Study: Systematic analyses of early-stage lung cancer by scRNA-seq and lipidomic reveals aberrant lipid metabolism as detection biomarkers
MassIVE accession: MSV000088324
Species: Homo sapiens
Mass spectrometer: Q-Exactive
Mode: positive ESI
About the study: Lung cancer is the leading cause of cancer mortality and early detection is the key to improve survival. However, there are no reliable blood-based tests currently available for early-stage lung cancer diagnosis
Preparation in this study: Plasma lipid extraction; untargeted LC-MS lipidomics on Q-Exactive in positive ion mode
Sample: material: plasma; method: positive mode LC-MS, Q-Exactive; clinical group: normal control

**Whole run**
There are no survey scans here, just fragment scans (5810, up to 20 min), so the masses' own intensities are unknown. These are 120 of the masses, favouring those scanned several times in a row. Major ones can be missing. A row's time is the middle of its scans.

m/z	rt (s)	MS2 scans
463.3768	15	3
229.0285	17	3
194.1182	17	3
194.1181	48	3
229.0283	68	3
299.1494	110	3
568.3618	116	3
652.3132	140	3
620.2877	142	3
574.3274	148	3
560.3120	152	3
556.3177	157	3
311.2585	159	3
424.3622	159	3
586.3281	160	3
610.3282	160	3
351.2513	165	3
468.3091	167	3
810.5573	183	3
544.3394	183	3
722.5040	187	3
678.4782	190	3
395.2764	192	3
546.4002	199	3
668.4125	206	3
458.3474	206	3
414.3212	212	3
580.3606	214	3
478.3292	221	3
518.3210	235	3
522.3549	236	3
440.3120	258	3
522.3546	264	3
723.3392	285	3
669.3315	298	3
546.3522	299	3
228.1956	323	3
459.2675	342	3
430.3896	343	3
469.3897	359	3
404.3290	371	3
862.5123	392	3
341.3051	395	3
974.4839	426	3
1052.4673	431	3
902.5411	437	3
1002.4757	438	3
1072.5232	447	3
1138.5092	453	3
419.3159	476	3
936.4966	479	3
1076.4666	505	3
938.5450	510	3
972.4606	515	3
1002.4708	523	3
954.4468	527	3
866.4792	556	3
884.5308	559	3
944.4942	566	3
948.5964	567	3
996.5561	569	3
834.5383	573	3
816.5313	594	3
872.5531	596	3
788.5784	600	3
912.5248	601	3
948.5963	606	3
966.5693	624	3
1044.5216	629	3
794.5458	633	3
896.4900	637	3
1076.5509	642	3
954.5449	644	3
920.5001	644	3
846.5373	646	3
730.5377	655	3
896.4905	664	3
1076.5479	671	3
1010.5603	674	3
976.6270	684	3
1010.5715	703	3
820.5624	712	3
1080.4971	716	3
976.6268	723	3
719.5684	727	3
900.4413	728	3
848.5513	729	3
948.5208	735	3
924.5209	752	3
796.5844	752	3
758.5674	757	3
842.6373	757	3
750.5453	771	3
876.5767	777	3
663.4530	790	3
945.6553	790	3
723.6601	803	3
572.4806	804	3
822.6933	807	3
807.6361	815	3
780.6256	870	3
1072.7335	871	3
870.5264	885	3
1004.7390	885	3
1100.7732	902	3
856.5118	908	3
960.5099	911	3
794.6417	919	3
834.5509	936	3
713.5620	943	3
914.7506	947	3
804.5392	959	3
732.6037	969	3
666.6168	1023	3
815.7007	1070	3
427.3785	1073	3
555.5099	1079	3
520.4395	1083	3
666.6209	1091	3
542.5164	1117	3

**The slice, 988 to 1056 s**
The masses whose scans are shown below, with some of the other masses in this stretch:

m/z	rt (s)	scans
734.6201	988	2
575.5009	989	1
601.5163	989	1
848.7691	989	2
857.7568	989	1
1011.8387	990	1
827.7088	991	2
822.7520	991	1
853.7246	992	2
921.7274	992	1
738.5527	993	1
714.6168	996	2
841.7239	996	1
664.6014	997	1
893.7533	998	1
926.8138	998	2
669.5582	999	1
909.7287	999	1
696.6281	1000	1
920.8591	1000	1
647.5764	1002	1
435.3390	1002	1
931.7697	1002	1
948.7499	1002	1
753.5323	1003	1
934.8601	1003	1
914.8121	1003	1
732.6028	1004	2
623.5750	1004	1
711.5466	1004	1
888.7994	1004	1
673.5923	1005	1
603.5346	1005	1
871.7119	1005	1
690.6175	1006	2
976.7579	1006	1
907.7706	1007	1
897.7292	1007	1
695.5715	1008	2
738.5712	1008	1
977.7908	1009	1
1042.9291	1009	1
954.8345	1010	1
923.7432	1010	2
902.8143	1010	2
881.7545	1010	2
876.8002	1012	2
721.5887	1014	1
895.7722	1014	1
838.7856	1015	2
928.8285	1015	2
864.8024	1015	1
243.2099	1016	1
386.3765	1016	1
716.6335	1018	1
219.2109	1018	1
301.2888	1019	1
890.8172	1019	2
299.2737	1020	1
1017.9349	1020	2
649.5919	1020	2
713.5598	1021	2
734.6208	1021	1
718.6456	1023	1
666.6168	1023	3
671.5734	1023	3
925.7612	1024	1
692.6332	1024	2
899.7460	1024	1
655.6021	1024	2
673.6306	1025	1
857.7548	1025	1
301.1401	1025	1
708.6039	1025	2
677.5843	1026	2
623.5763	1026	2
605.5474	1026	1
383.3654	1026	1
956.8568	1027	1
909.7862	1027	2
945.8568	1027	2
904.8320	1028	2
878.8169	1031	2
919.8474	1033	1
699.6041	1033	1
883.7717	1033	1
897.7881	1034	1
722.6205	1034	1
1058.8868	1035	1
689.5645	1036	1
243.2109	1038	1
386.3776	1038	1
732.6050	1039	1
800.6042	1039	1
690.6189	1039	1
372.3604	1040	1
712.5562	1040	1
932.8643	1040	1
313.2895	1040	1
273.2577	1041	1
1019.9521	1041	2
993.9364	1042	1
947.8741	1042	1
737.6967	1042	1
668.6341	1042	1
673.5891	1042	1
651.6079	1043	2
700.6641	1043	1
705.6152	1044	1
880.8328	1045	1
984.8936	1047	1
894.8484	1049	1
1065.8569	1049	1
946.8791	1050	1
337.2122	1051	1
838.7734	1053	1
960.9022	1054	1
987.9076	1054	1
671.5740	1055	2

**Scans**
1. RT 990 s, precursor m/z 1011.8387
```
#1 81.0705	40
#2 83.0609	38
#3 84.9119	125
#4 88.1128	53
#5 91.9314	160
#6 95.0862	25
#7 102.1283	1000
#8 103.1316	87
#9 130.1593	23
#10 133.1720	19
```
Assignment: Fragments with one fitting formula: 102.1283 C6H16N+, 88.1128 C5H14N+. Formula: undetermined. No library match.

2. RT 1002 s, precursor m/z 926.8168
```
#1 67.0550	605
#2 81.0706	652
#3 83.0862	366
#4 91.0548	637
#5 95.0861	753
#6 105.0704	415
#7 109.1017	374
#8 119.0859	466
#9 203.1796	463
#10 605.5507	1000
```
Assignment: triacylglycerol; TG 56:5; C59H104O6; [M+NH4]+.
Peaks: m/z 605.5507 C39H73O4+; m/z 203.1796 C15H23+; m/z 119.0859 C9H11+; m/z 109.1017 C8H13+; m/z 105.0704 C8H9+; m/z 95.0861 C7H11+; m/z 91.0548 C7H7+; m/z 83.0862 C6H11+; m/z 81.0706 C6H9+; m/z 67.0550 C5H7+

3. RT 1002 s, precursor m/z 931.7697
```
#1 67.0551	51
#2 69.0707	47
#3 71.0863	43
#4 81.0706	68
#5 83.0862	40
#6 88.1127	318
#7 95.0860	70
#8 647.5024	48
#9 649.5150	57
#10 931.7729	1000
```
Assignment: Elutes with scan 2, and together they fit one molecule, C59H104O6, as [M+NH4]+ there and [M+Na]+ here. The ion is then C59H104NaO6+.
Peaks: m/z 931.7729 C59H104NaO6+ precursor; m/z 649.5150 C41H70NaO4+; m/z 647.5024 C41H68NaO4+; m/z 95.0860 C7H11+; m/z 83.0862 C6H11+; m/z 81.0706 C6H9+; m/z 71.0863 C5H11+; m/z 69.0707 C5H9+; m/z 67.0551 C5H7+

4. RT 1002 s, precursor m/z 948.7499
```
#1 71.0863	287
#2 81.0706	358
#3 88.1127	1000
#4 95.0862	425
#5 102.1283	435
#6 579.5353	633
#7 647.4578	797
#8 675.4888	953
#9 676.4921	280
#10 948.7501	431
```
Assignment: Fragments with one fitting formula: 102.1283 C6H16N+, 95.0862 C7H11+, 88.1127 C5H14N+, 81.0706 C6H9+, 71.0863 C5H11+. Formula: undetermined. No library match.

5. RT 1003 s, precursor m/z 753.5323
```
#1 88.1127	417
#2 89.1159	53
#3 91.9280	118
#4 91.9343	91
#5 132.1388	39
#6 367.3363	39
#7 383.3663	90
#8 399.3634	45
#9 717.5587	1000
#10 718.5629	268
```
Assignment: Neutral losses: HCl to 717.5587. Fragments with one fitting formula: 88.1127 C5H14N+. Formula: undetermined. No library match.

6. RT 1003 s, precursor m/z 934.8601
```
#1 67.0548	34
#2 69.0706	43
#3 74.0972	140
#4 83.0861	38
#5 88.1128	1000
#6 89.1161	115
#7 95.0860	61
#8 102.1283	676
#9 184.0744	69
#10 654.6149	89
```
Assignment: Fragments with one fitting formula: 102.1283 C6H16N+, 95.0860 C7H11+, 88.1128 C5H14N+, 74.0972 C4H12N+. Formula: undetermined. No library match.

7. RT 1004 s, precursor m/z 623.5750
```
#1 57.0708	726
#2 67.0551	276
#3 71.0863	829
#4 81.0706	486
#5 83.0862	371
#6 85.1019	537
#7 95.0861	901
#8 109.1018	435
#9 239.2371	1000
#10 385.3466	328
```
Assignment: Best ion formula, uncertain: C43H75O2+. (p = 0.53).
Peaks: m/z 385.3466 C27H45O+; m/z 239.2371 C16H31O+; m/z 109.1018 C8H13+; m/z 95.0861 C7H11+; m/z 85.1019 C6H13+; m/z 83.0862 C6H11+; m/z 81.0706 C6H9+; m/z 71.0863 C5H11+; m/z 67.0551 C5H7+; m/z 57.0708 C4H9+
Candidates for C43H74O2 [M+H]+, with the chance of each: CCCCCCCCCCCCCCCC(=O)OC1=CC2=CCC3C(CCC4(C)C(C(C)CCCC(C)C)CCC34)C2(C)CC1 (in silico) 14%; other 86%

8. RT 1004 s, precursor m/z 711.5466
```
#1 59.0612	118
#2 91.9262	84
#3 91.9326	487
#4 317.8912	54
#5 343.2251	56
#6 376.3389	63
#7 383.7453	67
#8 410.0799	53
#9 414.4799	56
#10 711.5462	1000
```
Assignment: Best ion formula, uncertain: C47H76KO2+. This ion alone may not settle the call.

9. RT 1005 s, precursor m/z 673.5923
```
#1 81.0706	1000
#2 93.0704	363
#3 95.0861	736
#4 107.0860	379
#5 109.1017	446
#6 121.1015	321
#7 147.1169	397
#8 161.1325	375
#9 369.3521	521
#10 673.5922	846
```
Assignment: Probably CE 20:4, C47H76O2, as [M+H]+. (p = 0.84).
Peaks: m/z 673.5922 C47H77O2+ precursor; m/z 369.3521 C27H45+; m/z 161.1325 C12H17+; m/z 147.1169 C11H15+; m/z 121.1015 C9H13+; m/z 109.1017 C8H13+; m/z 107.0860 C8H11+; m/z 95.0861 C7H11+; m/z 93.0704 C7H9+; m/z 81.0706 C6H9+

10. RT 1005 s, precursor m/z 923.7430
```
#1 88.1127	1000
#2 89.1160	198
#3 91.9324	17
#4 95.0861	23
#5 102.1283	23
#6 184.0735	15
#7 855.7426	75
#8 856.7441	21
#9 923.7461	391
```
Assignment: Ion formula C57H104KO6+; adduct and structure open. This ion alone may not settle the call. Much of the strong signal is not assigned to this ion.

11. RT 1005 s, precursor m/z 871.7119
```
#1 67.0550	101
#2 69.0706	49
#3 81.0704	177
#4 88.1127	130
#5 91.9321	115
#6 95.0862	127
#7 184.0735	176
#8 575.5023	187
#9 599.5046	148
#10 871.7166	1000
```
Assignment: Fragments with one fitting formula: 95.0862 C7H11+, 88.1127 C5H14N+, 81.0704 C6H9+, 69.0706 C5H9+, 67.0550 C5H7+. Formula: undetermined. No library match.

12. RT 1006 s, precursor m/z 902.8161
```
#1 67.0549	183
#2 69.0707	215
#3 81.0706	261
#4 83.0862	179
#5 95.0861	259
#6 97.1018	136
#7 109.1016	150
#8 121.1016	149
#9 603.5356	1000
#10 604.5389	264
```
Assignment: Level 3: TG 54:3 | C57H104O6 | [M+NH4]+.
Peaks: m/z 603.5356 C39H71O4+; m/z 121.1016 C9H13+; m/z 109.1016 C8H13+; m/z 97.1018 C7H13+; m/z 95.0861 C7H11+; m/z 83.0862 C6H11+; m/z 81.0706 C6H9+; m/z 69.0707 C5H9+; m/z 67.0549 C5H7+

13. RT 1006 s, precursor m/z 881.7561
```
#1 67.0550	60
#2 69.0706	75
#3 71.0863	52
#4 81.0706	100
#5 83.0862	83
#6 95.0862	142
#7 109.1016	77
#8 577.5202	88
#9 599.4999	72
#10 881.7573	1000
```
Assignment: Likely formula C55H102O6 ([M+Na]+, ion C55H102NaO6+). (p = 0.88).
Peaks: m/z 881.7573 C55H102NaO6+ precursor; m/z 599.4999 C37H68NaO4+; m/z 109.1016 C8H13+; m/z 95.0862 C7H11+; m/z 83.0862 C6H11+; m/z 81.0706 C6H9+; m/z 71.0863 C5H11+; m/z 69.0706 C5H9+; m/z 67.0550 C5H7+

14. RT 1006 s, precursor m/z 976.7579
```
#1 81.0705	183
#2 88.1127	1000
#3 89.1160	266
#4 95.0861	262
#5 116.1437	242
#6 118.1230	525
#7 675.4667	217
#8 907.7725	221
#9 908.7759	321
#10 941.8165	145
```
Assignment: Fragments with one fitting formula: 118.1230 C6H16NO+, 116.1437 C7H18N+, 95.0861 C7H11+, 88.1127 C5H14N+, 81.0705 C6H9+. Formula: undetermined. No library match.

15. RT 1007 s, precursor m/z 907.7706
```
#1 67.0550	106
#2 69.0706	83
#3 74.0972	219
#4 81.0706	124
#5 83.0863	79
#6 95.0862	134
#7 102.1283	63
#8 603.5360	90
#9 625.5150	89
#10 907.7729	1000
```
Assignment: Elutes with scan 12, and together they fit one molecule, C57H104O6, as [M+NH4]+ there and [M+Na]+ here. The ion is then C57H104NaO6+.
Peaks: m/z 907.7729 C57H104NaO6+ precursor; m/z 625.5150 C39H70NaO4+; m/z 95.0862 C7H11+; m/z 83.0863 C6H11+; m/z 81.0706 C6H9+; m/z 69.0706 C5H9+; m/z 67.0550 C5H7+

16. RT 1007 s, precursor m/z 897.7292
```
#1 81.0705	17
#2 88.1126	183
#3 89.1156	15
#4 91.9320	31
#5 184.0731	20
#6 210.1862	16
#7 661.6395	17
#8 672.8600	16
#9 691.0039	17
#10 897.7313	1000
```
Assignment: Comes out with scan 13, and together they fit one molecule, C55H102O6, as [M+Na]+ there and [M+K]+ here. The ion is then C55H102KO6+.

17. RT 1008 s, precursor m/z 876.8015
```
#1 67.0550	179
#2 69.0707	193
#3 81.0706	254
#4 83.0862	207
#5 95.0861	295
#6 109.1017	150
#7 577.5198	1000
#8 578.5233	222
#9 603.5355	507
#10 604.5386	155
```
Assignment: Comes out with scan 13, and together they fit one molecule, C55H102O6, as [M+Na]+ there and [M+NH4]+ here. Lipid: TG 52:2 (C55H102O6, [M+NH4]+). Only the total of carbons and double bonds is known.
Peaks: m/z 603.5355 C39H71O4+; m/z 577.5198 C37H69O4+; m/z 109.1017 C8H13+; m/z 95.0861 C7H11+; m/z 83.0862 C6H11+; m/z 81.0706 C6H9+; m/z 69.0707 C5H9+; m/z 67.0550 C5H7+

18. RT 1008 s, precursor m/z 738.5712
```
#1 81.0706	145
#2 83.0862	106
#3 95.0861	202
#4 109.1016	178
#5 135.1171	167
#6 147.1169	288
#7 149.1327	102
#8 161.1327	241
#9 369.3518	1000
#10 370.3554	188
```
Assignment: Fragments with one fitting formula: 161.1327 C12H17+, 149.1327 C11H17+, 147.1169 C11H15+, 135.1171 C10H15+, 109.1016 C8H13+, 95.0861 C7H11+, 83.0862 C6H11+, 81.0706 C6H9+. Tentative formulas, best first: C46H76NO6+ 0.11. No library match.

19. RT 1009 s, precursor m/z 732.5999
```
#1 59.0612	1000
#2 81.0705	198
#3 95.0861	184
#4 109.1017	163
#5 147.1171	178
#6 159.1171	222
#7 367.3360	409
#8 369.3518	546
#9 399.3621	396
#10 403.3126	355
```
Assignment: Fragments with one fitting formula: 159.1171 C12H15+, 147.1171 C11H15+, 109.1017 C8H13+, 95.0861 C7H11+, 81.0705 C6H9+, 59.0612 C2H7N2+. Formula: undetermined. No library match.

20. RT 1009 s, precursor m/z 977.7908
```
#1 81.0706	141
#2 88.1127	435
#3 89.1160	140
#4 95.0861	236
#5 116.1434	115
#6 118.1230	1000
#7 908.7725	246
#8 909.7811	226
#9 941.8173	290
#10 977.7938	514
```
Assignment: Neutral losses: HCl to 941.8173. Fragments with one fitting formula: 118.1230 C6H16NO+, 116.1434 C7H18N+, 95.0861 C7H11+, 88.1127 C5H14N+, 81.0706 C6H9+. Formula: undetermined. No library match.

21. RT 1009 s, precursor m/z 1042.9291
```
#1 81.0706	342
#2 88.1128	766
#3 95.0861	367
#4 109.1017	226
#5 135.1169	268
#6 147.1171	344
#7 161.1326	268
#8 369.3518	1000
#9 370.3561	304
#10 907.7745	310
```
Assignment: Fragments with one fitting formula: 147.1171 C11H15+, 135.1169 C10H15+, 109.1017 C8H13+, 95.0861 C7H11+, 88.1128 C5H14N+, 81.0706 C6H9+. Formula: undetermined. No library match.

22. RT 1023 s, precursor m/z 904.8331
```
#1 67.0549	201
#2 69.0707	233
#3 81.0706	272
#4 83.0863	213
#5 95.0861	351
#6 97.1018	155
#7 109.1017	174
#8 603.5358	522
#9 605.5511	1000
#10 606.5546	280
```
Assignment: [M+NH4]+ of TG 54:2, C57H106O6 (rule-based lipid annotation). Sum composition; the individual chains are not resolved.
Peaks: m/z 605.5511 C39H73O4+; m/z 603.5358 C39H71O4+; m/z 109.1017 C8H13+; m/z 97.1018 C7H13+; m/z 95.0861 C7H11+; m/z 83.0863 C6H11+; m/z 81.0706 C6H9+; m/z 69.0707 C5H9+; m/z 67.0549 C5H7+

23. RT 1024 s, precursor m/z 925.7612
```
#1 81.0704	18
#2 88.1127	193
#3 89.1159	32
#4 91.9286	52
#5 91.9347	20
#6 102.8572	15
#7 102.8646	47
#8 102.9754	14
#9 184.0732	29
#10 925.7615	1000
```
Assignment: Comes out with scan 22, and together they fit one molecule, C57H106O6, as [M+NH4]+ there and [M+K]+ here. The ion is then C57H106KO6+.

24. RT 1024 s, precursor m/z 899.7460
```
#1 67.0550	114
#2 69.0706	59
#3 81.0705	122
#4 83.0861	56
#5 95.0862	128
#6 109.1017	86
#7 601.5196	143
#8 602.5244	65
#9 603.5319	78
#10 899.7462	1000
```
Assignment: Best ion formula, uncertain: C55H104KO6+.
Peaks: m/z 899.7462 C55H104KO6+ precursor; m/z 601.5196 C39H69O4+; m/z 109.1017 C8H13+; m/z 95.0862 C7H11+; m/z 83.0861 C6H11+; m/z 81.0705 C6H9+; m/z 69.0706 C5H9+; m/z 67.0550 C5H7+

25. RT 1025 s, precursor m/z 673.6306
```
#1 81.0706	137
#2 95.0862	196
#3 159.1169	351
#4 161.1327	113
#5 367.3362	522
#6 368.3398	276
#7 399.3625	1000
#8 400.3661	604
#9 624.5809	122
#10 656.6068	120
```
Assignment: Likely formula C44H78O3 ([M+NH4]+, ion C44H82NO3+). The selected precursor is its M+1 isotope peak. (p = 0.89)

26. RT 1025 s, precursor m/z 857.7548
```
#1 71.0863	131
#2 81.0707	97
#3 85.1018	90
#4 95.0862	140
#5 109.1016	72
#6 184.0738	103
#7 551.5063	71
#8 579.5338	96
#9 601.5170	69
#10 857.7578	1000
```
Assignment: Fragments with one fitting formula: 109.1016 C8H13+, 95.0862 C7H11+, 85.1018 C6H13+, 81.0707 C6H9+, 71.0863 C5H11+. Formula: undetermined. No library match.

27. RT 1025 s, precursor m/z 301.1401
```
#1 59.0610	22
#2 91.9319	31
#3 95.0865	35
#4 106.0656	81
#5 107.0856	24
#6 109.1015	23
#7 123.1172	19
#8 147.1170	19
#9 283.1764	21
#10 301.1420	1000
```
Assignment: Best ion formula, uncertain: C16H22NaO4+. A better scan would help confirm this. (p = 0.74).
Peaks: m/z 301.1420 C16H22NaO4+ precursor; m/z 147.1170 C11H15+; m/z 123.1172 C9H15+; m/z 109.1015 C8H13+; m/z 107.0856 C8H11+; m/z 95.0865 C7H11+

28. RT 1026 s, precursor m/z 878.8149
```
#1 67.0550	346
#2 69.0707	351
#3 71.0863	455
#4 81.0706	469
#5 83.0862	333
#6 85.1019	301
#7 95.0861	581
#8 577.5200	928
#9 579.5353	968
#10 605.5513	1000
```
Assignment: Level 3: TG 52:1 | C55H104O6 | [M+NH4]+. Sum composition; the individual chains are not resolved.
Peaks: m/z 605.5513 C39H73O4+; m/z 579.5353 C37H71O4+; m/z 577.5200 C37H69O4+; m/z 95.0861 C7H11+; m/z 85.1019 C6H13+; m/z 83.0862 C6H11+; m/z 81.0706 C6H9+; m/z 71.0863 C5H11+; m/z 69.0707 C5H9+; m/z 67.0550 C5H7+

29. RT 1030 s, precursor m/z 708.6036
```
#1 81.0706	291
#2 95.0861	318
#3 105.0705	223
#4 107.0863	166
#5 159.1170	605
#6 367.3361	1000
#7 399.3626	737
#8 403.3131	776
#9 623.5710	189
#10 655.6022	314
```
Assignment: Best ion formula, uncertain: C44H83ClNO3+. (p = 0.86).
Peaks: m/z 367.3361 C27H43+; m/z 159.1170 C12H15+; m/z 107.0863 C8H11+; m/z 105.0705 C8H9+; m/z 95.0861 C7H11+; m/z 81.0706 C6H9+

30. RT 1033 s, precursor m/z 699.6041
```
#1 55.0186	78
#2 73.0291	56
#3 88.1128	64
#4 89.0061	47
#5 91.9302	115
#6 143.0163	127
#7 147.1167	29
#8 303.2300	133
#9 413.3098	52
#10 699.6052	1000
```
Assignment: Ion formula C47H80NaO2+; adduct and structure open. A better scan would help confirm this.

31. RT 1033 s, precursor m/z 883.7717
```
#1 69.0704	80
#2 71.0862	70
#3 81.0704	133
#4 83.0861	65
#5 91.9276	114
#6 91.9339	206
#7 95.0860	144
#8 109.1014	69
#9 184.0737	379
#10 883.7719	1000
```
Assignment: Comes out with scan 28, and the two masses fit one molecule, C55H104O6, as [M+NH4]+ there and [M+Na]+ here. Without that clue: Fragments with one fitting formula: 109.1014 C8H13+, 95.0860 C7H11+, 83.0861 C6H11+, 81.0704 C6H9+, 71.0862 C5H11+, 69.0704 C5H9+. Formula: undetermined. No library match.

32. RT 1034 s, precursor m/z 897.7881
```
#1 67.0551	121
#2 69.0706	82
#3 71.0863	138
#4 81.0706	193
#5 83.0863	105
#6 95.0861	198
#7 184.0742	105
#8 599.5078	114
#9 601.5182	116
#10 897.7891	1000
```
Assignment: Fragments with one fitting formula: 95.0861 C7H11+, 83.0863 C6H11+, 81.0706 C6H9+, 71.0863 C5H11+, 69.0706 C5H9+, 67.0551 C5H7+. Formula: undetermined. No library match.

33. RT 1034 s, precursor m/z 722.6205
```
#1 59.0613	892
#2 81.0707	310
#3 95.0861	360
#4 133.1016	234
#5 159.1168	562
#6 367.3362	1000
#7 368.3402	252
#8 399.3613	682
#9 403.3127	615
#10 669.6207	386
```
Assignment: Fragments with one fitting formula: 133.1016 C10H13+, 95.0861 C7H11+, 81.0707 C6H9+, 59.0613 C2H7N2+. Formula: undetermined. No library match.

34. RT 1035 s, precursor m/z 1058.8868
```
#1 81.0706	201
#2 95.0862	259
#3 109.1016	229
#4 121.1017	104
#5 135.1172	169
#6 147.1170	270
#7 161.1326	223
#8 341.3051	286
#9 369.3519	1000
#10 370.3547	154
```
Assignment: Fragments with one fitting formula: 161.1326 C12H17+, 147.1170 C11H15+, 135.1172 C10H15+, 121.1017 C9H13+, 109.1016 C8H13+, 95.0862 C7H11+, 81.0706 C6H9+. Formula: undetermined. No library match.

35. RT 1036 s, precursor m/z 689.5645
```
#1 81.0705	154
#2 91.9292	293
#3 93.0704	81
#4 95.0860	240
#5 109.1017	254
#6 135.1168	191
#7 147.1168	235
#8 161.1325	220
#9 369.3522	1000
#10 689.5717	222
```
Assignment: Probably CE 18:1, C45H78O2, as [M+K]+. (p = 0.79).
Peaks: m/z 689.5717 C45H78KO2+ precursor; m/z 369.3522 C27H45+; m/z 161.1325 C12H17+; m/z 147.1168 C11H15+; m/z 135.1168 C10H15+; m/z 109.1017 C8H13+; m/z 95.0860 C7H11+; m/z 93.0704 C7H9+; m/z 81.0705 C6H9+

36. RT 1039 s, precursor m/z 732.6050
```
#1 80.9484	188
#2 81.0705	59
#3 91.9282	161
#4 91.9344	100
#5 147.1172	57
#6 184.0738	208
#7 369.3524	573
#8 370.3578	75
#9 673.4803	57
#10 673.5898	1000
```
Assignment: Fragments with one fitting formula: 147.1172 C11H15+, 81.0705 C6H9+. Formula: undetermined. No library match.

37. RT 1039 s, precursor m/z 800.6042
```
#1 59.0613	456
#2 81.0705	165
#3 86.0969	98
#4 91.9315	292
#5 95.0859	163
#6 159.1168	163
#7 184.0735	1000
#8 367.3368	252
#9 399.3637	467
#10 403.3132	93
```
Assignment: Fragments with one fitting formula: 95.0859 C7H11+, 86.0969 C5H12N+, 81.0705 C6H9+, 59.0613 C2H7N2+. Formula: undetermined. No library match.

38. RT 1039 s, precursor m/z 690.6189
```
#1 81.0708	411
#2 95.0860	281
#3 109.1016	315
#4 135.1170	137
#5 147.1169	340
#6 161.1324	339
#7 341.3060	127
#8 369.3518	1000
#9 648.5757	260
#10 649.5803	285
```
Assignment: Best ion formula, uncertain: C45H81NNaO2+. This ion alone may not settle the call. (p = 0.84).
Peaks: m/z 649.5803 C42H76NNaO2+•; m/z 648.5757 C42H75NNaO2+ (C3H6 lost); m/z 161.1324 C12H17+; m/z 147.1169 C11H15+; m/z 135.1170 C10H15+; m/z 109.1016 C8H13+; m/z 95.0860 C7H11+; m/z 81.0708 C6H9+

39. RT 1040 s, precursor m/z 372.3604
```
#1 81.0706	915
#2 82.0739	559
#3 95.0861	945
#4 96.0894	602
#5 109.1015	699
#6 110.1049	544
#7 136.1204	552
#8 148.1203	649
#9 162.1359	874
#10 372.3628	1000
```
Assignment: Fragments with one fitting formula: 109.1015 C8H13+, 95.0861 C7H11+, 81.0706 C6H9+. Formula: undetermined. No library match.

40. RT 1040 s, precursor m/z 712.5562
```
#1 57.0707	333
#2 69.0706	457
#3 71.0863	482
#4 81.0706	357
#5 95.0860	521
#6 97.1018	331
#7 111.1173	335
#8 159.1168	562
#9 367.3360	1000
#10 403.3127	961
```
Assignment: Fragments with one fitting formula: 111.1173 C8H15+, 97.1018 C7H13+, 95.0860 C7H11+, 81.0706 C6H9+, 71.0863 C5H11+, 69.0706 C5H9+, 57.0707 C4H9+. Formula: undetermined. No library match.

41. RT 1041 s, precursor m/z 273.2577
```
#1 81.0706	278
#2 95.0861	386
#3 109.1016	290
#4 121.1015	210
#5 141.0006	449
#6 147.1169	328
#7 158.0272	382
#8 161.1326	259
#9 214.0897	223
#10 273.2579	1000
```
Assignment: Best ion formula, uncertain: C20H33+. (p = 0.74).
Peaks: m/z 273.2579 C20H33+ precursor; m/z 161.1326 C12H17+; m/z 147.1169 C11H15+; m/z 121.1015 C9H13+; m/z 109.1016 C8H13+; m/z 95.0861 C7H11+; m/z 81.0706 C6H9+

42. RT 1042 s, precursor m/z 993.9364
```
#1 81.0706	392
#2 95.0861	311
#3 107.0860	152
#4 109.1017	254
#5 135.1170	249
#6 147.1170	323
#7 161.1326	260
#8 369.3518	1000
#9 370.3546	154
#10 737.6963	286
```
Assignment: Fragments with one fitting formula: 147.1170 C11H15+, 135.1170 C10H15+, 109.1017 C8H13+, 107.0860 C8H11+, 95.0861 C7H11+, 81.0706 C6H9+. Formula: undetermined. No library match.

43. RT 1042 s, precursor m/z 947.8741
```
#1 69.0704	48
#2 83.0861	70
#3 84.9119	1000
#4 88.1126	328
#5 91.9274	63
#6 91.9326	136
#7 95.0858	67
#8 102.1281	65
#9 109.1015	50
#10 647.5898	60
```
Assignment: Best ion formula, uncertain: C59H115N2O6+. This ion alone may not settle the call. Much of the strong signal is not assigned to this ion.

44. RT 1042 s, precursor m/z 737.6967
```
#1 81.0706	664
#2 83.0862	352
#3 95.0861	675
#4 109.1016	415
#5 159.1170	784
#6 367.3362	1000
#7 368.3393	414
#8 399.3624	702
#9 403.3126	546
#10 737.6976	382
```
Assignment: Fragments with one fitting formula: 159.1170 C12H15+, 109.1016 C8H13+, 95.0861 C7H11+, 83.0862 C6H11+, 81.0706 C6H9+. Formula: undetermined. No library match.

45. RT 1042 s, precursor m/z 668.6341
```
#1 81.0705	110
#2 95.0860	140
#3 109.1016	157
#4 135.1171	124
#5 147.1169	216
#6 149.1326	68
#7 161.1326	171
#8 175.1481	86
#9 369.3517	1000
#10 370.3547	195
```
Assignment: [M+NH4]+ of CE 18:1, C45H78O2 (rule-based lipid annotation). The chain is known only by its carbons and double bonds.
Peaks: m/z 369.3517 C27H45+; m/z 175.1481 C13H19+; m/z 161.1326 C12H17+; m/z 149.1326 C11H17+; m/z 147.1169 C11H15+; m/z 135.1171 C10H15+; m/z 109.1016 C8H13+; m/z 95.0860 C7H11+; m/z 81.0705 C6H9+

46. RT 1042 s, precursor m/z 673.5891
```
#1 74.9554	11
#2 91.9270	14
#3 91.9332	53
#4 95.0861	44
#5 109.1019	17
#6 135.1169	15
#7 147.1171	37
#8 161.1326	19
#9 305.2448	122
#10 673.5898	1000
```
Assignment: Comes out with scan 45, and the two masses fit one molecule, C45H78O2, as [M+NH4]+ there and [M+Na]+ here. So this ion is probably C45H78NaO2+.
Peaks: m/z 673.5898 C45H78NaO2+ precursor; m/z 305.2448 C18H34NaO2+; m/z 161.1326 C12H17+; m/z 147.1171 C11H15+; m/z 135.1169 C10H15+; m/z 109.1019 C8H13+; m/z 95.0861 C7H11+

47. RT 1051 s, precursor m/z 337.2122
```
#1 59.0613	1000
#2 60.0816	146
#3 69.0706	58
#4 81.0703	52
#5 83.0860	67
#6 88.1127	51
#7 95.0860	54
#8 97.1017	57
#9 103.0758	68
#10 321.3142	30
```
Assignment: Fragments with one fitting formula: 97.1017 C7H13+, 95.0860 C7H11+, 88.1127 C5H14N+, 83.0860 C6H11+, 81.0703 C6H9+, 69.0706 C5H9+, 60.0816 C3H10N+, 59.0613 C2H7N2+. Tentative formulas, best first: C18H29N2O4+ 0.46. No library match.

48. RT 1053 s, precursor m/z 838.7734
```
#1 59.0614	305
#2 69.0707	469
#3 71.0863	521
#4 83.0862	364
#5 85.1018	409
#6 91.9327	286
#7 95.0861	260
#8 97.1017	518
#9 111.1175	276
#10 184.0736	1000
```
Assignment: Fragments with one fitting formula: 111.1175 C8H15+, 97.1017 C7H13+, 95.0861 C7H11+, 85.1018 C6H13+, 83.0862 C6H11+, 71.0863 C5H11+, 69.0707 C5H9+, 59.0614 C2H7N2+. Formula: undetermined. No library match.

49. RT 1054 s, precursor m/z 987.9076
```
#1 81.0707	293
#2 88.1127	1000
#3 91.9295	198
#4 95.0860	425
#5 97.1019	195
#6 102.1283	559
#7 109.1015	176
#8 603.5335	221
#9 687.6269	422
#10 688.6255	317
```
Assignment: Ion formula C63H120NO6+; adduct and structure open. The selected precursor is its M+1 isotope peak. (p = 0.95)

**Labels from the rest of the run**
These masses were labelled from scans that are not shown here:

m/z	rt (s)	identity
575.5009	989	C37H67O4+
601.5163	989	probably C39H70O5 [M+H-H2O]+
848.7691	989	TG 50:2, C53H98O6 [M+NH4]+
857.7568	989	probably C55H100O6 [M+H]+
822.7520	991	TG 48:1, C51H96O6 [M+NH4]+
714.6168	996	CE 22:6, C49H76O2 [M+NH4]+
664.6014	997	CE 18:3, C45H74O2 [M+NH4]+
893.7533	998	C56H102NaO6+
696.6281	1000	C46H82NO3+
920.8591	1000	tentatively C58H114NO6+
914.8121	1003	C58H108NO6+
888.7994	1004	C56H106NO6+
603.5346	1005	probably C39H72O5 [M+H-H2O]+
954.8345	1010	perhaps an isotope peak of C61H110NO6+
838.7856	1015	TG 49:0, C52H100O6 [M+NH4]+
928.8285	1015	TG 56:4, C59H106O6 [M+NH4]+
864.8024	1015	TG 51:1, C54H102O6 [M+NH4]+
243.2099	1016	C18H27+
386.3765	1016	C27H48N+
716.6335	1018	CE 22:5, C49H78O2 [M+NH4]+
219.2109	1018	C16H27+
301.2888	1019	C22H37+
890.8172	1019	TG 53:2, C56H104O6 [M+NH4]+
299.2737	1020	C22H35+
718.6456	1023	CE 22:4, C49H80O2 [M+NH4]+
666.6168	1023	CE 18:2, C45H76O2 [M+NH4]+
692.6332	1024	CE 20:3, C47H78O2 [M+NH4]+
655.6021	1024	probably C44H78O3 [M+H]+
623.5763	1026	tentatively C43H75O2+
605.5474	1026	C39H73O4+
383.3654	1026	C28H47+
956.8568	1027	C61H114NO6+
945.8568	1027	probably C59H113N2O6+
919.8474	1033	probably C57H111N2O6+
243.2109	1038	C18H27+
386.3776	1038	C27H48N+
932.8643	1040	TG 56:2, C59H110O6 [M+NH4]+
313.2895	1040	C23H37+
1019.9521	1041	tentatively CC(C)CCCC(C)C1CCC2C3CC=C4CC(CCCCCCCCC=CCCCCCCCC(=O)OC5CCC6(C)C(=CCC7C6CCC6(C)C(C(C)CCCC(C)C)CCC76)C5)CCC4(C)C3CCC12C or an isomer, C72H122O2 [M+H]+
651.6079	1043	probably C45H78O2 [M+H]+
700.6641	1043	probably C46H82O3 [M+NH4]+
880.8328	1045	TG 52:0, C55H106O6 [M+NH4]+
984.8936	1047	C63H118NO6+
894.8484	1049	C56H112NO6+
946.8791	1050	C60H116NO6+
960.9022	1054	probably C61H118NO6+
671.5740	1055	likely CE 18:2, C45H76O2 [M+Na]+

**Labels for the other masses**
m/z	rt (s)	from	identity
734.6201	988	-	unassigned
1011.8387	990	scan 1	unassigned
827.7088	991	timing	probably [M+Na]+ of the molecule that gives 822.7520 (TG 48:1)
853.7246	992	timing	probably [M+Na]+ of the molecule that gives 848.7691 (TG 50:2)
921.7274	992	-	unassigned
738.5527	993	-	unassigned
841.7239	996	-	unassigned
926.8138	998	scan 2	TG 56:5, C59H104O6 [M+NH4]+
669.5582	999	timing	probably [M+Na]+ of the molecule that gives 664.6014 (CE 18:3)
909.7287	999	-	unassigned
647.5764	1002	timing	probably [M+H]+ of the molecule that gives 664.6014 (CE 18:3)
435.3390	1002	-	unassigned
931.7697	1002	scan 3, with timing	probably [M+Na]+ of the molecule that gives 926.8138 (TG 56:5)
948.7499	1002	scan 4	unassigned
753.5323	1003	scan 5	unassigned
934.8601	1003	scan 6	unassigned
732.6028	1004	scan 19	unassigned
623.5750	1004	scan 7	tentatively C43H75O2+
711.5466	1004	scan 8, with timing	probably [M+K]+ of the molecule that gives 673.5923 (likely CE 20:4)
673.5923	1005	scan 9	likely CE 20:4, C47H76O2 [M+H]+
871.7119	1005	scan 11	unassigned
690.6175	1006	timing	probably [M+NH4]+ of the molecule that gives 673.5923 (likely CE 20:4)
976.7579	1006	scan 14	unassigned
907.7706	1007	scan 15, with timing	probably [M+Na]+ of the molecule that gives 902.8143 (TG 54:3)
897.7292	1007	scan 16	probably C55H102KO6+
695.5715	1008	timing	probably [M+Na]+ of the molecule that gives 673.5923 (likely CE 20:4)
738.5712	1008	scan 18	unassigned
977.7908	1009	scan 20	unassigned
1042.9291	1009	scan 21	unassigned
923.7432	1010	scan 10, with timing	probably [M+K]+ of the molecule that gives 902.8143 (TG 54:3)
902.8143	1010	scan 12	TG 54:3, C57H104O6 [M+NH4]+
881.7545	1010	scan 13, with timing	probably [M+Na]+ of the molecule that gives 876.8002 (TG 52:2)
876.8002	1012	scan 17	TG 52:2, C55H102O6 [M+NH4]+
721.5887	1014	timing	probably [M+Na]+ of the molecule that gives 716.6335 (CE 22:5)
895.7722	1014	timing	probably [M+Na]+ of the molecule that gives 890.8172 (TG 53:2)
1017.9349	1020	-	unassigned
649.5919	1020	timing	probably [M+H]+ of the molecule that gives 666.6168 (CE 18:2)
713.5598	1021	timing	probably [M+K]+ of the molecule that gives 692.6332 (CE 20:3)
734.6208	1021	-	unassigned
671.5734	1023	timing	probably [M+Na]+ of the molecule that gives 666.6168 (CE 18:2)
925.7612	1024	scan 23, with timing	probably [M+K]+ of the molecule that gives 904.8320 (TG 54:2)
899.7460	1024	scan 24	tentatively C55H104KO6+
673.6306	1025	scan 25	perhaps an isotope peak of C44H82NO3+
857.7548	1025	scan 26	unassigned
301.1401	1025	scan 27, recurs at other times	tentatively C16H22NaO4+ (perhaps background, or a peak's tail)
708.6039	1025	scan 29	tentatively C44H83ClNO3+
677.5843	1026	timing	probably [M+Na]+ of the molecule that gives 655.6021 (C44H78O3)
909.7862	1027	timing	probably [M+Na]+ of the molecule that gives 904.8320 (TG 54:2)
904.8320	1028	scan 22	TG 54:2, C57H106O6 [M+NH4]+
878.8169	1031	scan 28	TG 52:1, C55H104O6 [M+NH4]+
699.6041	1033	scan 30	probably C47H80NaO2+
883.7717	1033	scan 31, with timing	probably [M+Na]+ of the molecule that gives 878.8169 (TG 52:1)
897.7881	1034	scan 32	unassigned
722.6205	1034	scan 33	unassigned
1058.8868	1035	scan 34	unassigned
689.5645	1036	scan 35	likely CE 18:1, C45H78O2 [M+K]+
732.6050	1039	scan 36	unassigned
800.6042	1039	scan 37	unassigned
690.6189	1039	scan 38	tentatively C45H81NNaO2+
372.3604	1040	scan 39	unassigned
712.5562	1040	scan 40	unassigned
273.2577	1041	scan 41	tentatively C20H33+
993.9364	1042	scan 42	unassigned
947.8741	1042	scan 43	tentatively C59H115N2O6+ (the spectrum may be mixed)
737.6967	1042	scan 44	unassigned
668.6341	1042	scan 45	CE 18:1, C45H78O2 [M+NH4]+
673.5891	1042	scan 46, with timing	probably [M+Na]+ of the molecule that gives 668.6341 (CE 18:1)
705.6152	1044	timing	probably [M+Na]+ of the molecule that gives 700.6641 (C46H82O3)
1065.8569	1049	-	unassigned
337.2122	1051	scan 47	unassigned
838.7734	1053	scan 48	unassigned
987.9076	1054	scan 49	perhaps an isotope peak of C63H120NO6+

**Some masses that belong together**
- At 989 s, 2 masses probably come from one molecule, TG 50:2 (C53H98O6): 848.7691 [M+NH4]+ and 853.7246 [M+Na]+.
- At 991 s, 2 masses probably come from one molecule, TG 48:1 (C51H96O6): 822.7520 [M+NH4]+ and 827.7088 [M+Na]+.
- At 997 s, 3 masses probably come from one molecule, CE 18:3 (C45H74O2): 664.6014 [M+NH4]+, 647.5764 [M+H]+ and 669.5582 [M+Na]+.
- At 998 s, 2 masses probably come from one molecule, TG 56:5 (C59H104O6): 926.8138 [M+NH4]+ and 931.7697 [M+Na]+.
- At 1005 s, 4 masses probably come from one molecule, likely CE 20:4 (C47H76O2): 673.5923 [M+H]+, 695.5715 [M+Na]+, 690.6175 [M+NH4]+ and 711.5466 [M+K]+.
- At 1010 s, 3 masses probably come from one molecule, TG 54:3 (C57H104O6): 902.8143 [M+NH4]+, 907.7706 [M+Na]+ and 923.7432 [M+K]+.
- At 1012 s, 2 masses probably come from one molecule, TG 52:2 (C55H102O6): 876.8002 [M+NH4]+ and 881.7545 [M+Na]+.
- At 1018 s, 2 masses probably come from one molecule, CE 22:5 (C49H78O2): 716.6335 [M+NH4]+ and 721.5887 [M+Na]+.
- At 1019 s, 2 masses probably come from one molecule, TG 53:2 (C56H104O6): 890.8172 [M+NH4]+ and 895.7722 [M+Na]+.
- At 1023 s, 3 masses probably come from one molecule, CE 18:2 (C45H76O2): 666.6168 [M+NH4]+, 649.5919 [M+H]+ and 671.5734 [M+Na]+.
- At 1024 s, 2 masses probably come from one molecule, CE 20:3 (C47H78O2): 692.6332 [M+NH4]+ and 713.5598 [M+K]+.
- At 1024 s, 2 masses probably come from one molecule, C44H78O3: 655.6021 [M+H]+ and 677.5843 [M+Na]+.
- At 1028 s, 3 masses probably come from one molecule, TG 54:2 (C57H106O6): 904.8320 [M+NH4]+, 909.7862 [M+Na]+ and 925.7612 [M+K]+.
- At 1031 s, 2 masses probably come from one molecule, TG 52:1 (C55H104O6): 878.8169 [M+NH4]+ and 883.7717 [M+Na]+.
- At 1042 s, 2 masses probably come from one molecule, CE 18:1 (C45H78O2): 668.6341 [M+NH4]+ and 673.5891 [M+Na]+.
- At 1043 s, 2 masses probably come from one molecule, C46H82O3: 700.6641 [M+NH4]+ and 705.6152 [M+Na]+.